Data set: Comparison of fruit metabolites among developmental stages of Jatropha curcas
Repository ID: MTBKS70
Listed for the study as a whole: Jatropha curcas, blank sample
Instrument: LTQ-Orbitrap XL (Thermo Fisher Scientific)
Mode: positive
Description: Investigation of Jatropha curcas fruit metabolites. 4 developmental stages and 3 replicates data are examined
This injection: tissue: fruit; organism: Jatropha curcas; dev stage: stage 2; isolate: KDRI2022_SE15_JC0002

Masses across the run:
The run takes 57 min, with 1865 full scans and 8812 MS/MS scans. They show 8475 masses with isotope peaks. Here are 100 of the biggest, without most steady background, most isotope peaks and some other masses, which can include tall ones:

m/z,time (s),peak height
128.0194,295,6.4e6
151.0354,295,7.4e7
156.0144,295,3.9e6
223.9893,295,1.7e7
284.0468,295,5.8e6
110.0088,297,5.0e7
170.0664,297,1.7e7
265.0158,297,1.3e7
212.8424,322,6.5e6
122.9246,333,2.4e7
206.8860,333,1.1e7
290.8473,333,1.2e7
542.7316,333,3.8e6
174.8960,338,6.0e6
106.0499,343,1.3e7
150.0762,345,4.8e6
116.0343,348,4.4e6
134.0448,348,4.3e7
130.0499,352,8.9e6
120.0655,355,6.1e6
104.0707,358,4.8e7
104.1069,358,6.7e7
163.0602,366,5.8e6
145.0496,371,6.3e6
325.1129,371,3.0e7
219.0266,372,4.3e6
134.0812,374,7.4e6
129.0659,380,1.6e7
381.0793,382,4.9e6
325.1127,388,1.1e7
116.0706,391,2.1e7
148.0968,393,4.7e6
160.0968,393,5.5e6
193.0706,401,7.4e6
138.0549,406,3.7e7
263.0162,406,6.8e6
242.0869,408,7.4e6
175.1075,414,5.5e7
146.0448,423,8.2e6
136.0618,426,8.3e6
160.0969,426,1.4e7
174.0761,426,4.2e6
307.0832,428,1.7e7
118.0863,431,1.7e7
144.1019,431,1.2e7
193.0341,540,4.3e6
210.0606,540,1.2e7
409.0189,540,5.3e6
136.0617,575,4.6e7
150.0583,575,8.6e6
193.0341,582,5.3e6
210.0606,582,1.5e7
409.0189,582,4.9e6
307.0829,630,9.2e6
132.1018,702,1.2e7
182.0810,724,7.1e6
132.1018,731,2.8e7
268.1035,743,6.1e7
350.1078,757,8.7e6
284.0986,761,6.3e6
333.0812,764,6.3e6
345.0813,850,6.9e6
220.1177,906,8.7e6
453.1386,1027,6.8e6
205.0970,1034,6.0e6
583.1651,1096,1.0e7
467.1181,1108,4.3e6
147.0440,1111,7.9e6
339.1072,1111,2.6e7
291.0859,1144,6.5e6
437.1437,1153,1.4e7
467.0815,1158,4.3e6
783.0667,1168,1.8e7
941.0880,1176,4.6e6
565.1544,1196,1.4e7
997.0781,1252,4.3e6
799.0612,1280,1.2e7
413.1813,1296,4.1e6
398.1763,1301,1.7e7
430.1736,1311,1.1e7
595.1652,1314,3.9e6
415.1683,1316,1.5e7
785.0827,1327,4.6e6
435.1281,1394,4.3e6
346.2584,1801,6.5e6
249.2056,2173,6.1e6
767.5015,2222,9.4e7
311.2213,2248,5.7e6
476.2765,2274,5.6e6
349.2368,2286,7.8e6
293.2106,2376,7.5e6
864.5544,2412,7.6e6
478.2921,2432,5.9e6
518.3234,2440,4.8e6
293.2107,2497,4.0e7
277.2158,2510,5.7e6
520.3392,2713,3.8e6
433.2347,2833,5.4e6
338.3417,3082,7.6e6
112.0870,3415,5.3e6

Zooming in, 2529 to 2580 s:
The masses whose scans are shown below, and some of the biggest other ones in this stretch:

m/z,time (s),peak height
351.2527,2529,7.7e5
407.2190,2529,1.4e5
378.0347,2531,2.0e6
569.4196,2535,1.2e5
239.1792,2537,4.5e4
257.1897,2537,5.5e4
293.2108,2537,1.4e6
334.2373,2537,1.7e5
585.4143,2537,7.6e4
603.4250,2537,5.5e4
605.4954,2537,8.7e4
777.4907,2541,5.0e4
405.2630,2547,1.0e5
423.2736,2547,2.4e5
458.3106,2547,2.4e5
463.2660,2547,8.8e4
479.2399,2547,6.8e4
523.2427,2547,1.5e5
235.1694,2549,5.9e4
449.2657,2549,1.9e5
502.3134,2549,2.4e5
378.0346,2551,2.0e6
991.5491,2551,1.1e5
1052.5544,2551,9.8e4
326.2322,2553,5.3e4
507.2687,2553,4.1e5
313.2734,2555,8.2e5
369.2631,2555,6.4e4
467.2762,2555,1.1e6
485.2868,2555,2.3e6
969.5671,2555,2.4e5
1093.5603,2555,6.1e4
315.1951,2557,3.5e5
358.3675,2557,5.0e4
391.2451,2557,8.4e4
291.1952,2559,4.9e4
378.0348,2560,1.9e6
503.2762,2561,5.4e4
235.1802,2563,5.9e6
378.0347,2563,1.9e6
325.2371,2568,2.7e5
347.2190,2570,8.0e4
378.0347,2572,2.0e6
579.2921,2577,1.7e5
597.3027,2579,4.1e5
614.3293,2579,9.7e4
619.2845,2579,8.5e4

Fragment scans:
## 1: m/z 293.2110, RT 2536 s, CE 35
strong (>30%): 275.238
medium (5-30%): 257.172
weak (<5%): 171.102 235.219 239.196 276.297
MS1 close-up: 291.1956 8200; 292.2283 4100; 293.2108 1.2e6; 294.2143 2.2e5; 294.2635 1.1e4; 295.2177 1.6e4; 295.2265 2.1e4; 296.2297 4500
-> Composition C18H29O3+; not identified further. A better scan would help confirm this. Some main peaks are unassigned, so the spectrum may be mixed.

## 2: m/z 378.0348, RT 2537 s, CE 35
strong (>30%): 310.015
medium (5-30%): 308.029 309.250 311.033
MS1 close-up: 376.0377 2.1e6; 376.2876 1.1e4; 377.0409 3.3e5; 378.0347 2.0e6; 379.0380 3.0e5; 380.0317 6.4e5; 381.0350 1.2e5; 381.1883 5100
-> Reads as inorganic or metal-containing ion. A better scan would help confirm this. (p = 0.78)

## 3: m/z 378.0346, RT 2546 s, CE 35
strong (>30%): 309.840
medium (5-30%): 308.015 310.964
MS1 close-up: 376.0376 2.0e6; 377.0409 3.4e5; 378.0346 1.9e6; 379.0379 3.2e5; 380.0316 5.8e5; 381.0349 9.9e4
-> Reads as inorganic or metal-containing ion. A better scan would help confirm this. (p = 0.78)

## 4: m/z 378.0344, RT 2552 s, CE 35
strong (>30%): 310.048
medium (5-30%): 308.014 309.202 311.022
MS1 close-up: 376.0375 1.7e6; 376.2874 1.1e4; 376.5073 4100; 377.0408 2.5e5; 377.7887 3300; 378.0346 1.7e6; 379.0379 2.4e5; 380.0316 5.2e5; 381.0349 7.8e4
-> Reads as inorganic or metal-containing ion. A better scan would help confirm this. (p = 0.78)

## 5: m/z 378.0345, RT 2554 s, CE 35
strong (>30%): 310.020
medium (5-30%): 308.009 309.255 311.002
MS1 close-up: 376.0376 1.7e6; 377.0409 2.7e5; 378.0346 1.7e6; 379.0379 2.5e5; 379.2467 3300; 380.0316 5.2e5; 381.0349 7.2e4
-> Reads as inorganic or metal-containing ion. A better scan would help confirm this. (p = 0.78)

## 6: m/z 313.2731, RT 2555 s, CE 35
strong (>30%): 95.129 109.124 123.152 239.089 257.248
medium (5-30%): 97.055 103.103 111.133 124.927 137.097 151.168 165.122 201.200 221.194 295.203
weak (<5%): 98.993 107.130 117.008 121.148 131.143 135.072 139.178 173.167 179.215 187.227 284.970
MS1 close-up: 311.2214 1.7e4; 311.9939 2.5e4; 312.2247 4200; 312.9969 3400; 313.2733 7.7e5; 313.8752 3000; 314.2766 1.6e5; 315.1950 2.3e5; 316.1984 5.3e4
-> Ion formula probably C19H37O3+. Some main peaks are unassigned, so the spectrum may be mixed.

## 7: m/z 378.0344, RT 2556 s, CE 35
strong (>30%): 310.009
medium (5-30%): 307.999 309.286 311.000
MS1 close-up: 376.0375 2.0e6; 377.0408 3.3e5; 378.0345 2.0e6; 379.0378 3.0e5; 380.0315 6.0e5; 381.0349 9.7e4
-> Reads as inorganic or metal-containing ion. A better scan would help confirm this. (p = 0.78)

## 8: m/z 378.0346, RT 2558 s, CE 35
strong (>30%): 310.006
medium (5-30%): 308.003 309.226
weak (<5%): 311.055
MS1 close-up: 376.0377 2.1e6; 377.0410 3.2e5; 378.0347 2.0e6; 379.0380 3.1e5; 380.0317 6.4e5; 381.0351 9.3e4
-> Reads as inorganic or metal-containing ion. A better scan would help confirm this. (p = 0.78)

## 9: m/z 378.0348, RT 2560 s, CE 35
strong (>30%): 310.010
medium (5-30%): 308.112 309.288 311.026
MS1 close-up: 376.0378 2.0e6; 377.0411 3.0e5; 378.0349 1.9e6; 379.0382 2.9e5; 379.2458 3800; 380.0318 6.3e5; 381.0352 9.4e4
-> Reads as inorganic or metal-containing ion. A better scan would help confirm this. (p = 0.78)

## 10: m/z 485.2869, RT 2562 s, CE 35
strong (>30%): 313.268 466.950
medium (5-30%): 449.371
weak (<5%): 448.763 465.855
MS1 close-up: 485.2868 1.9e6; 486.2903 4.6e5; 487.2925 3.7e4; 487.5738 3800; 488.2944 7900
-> A weak lead: LPG 16:0, C22H45O9P, [M+H]+. Some main peaks are unassigned, so the spectrum may be mixed.

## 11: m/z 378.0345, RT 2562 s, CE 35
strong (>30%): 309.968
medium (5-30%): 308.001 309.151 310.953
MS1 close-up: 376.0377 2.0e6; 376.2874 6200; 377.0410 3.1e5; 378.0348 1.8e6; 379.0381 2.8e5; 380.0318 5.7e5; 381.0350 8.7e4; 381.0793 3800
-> Reads as inorganic or metal-containing ion. (p = 0.65)

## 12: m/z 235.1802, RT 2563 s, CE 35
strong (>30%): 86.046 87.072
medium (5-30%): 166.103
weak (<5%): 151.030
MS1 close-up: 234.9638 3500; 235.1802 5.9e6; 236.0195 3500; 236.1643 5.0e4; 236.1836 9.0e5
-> Ion formula probably C14H23N2O+. (p = 0.61)

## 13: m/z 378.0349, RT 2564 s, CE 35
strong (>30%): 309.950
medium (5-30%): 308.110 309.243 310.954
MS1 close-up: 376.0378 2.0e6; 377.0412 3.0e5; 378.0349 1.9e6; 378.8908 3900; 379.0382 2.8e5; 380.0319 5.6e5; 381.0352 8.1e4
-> Reads as inorganic or metal-containing ion. (p = 0.65)

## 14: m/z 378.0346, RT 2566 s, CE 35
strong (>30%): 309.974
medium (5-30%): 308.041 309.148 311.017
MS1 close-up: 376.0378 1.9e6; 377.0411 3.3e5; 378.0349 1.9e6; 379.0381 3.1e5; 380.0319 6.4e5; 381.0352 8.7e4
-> Reads as inorganic or metal-containing ion. A better scan would help confirm this. (p = 0.78)

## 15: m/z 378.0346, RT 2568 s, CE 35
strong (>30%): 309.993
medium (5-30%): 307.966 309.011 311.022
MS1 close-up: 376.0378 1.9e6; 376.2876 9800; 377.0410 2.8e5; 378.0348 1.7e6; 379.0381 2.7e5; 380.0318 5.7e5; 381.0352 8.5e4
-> Reads as inorganic or metal-containing ion. A better scan would help confirm this. (p = 0.78)

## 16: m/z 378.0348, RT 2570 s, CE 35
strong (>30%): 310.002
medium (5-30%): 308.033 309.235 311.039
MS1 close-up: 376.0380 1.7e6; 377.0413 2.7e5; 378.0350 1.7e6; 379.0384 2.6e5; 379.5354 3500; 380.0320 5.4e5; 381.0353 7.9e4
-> Reads as inorganic or metal-containing ion. A better scan would help confirm this. (p = 0.78)

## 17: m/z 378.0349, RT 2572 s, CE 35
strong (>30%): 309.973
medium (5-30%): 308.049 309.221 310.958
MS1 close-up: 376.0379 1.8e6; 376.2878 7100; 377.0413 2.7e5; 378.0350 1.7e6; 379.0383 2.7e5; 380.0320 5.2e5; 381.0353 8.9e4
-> Reads as inorganic or metal-containing ion. (p = 0.80)

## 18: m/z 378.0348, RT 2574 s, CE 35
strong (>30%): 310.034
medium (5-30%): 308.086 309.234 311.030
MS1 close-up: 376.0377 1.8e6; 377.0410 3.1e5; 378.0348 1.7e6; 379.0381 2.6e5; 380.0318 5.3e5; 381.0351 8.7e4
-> Reads as inorganic or metal-containing ion. A better scan would help confirm this. (p = 0.78)

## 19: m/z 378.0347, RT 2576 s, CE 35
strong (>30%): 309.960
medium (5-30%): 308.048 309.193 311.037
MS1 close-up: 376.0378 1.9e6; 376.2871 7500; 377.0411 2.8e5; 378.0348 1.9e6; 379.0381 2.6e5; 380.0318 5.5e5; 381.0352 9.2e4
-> Reads as inorganic or metal-containing ion. A better scan would help confirm this. (p = 0.78)

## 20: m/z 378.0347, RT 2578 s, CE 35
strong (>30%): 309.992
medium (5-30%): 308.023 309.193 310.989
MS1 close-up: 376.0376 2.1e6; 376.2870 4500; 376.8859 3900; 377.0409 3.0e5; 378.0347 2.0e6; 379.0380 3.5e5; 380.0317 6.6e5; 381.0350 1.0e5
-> Reads as inorganic or metal-containing ion. A better scan would help confirm this. (p = 0.78)

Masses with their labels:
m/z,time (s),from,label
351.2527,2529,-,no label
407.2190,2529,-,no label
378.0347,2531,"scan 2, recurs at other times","probably an inorganic or metal-containing ion (perhaps background, or a peak's tail)"
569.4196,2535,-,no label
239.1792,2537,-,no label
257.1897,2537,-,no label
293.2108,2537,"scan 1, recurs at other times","probably C18H29O3+ (the spectrum may be mixed) (perhaps background, or a peak's tail)"
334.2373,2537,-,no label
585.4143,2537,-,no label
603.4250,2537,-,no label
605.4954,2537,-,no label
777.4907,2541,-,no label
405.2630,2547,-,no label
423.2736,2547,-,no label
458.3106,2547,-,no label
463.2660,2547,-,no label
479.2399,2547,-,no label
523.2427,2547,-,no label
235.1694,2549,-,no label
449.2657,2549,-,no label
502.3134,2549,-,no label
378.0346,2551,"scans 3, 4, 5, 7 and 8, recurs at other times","probably an inorganic or metal-containing ion (perhaps background, or a peak's tail)"
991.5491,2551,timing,probably [2M+Na]+ of the molecule that gives 485.2868 (tentatively LPG 16:0)
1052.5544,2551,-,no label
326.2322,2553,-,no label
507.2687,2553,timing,probably [M+Na]+ of the molecule that gives 485.2868 (tentatively LPG 16:0)
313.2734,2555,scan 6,tentatively C19H37O3+ (the spectrum may be mixed)
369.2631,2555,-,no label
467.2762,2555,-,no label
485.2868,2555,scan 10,"tentatively LPG 16:0, C22H45O9P [M+H]+ (the spectrum may be mixed)"
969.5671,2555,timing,probably [2M+H]+ of the molecule that gives 485.2868 (tentatively LPG 16:0)
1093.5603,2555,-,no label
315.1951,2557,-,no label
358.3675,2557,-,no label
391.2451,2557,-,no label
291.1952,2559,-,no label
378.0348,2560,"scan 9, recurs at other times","probably an inorganic or metal-containing ion (perhaps background, or a peak's tail)"
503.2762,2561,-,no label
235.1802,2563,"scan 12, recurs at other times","tentatively C14H23N2O+ (perhaps background, or a peak's tail)"
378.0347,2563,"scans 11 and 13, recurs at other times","probably an inorganic or metal-containing ion (perhaps background, or a peak's tail)"
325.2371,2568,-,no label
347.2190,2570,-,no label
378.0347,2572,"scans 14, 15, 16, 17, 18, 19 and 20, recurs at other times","probably an inorganic or metal-containing ion (perhaps background, or a peak's tail)"
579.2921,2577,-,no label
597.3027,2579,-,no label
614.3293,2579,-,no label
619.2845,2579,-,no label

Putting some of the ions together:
- At 2555 s, 4 masses probably come from one molecule, tentatively LPG 16:0 (C22H45O9P): 485.2868 [M+H]+, 507.2687 [M+Na]+, 969.5671 [2M+H]+ and 991.5491 [2M+Na]+.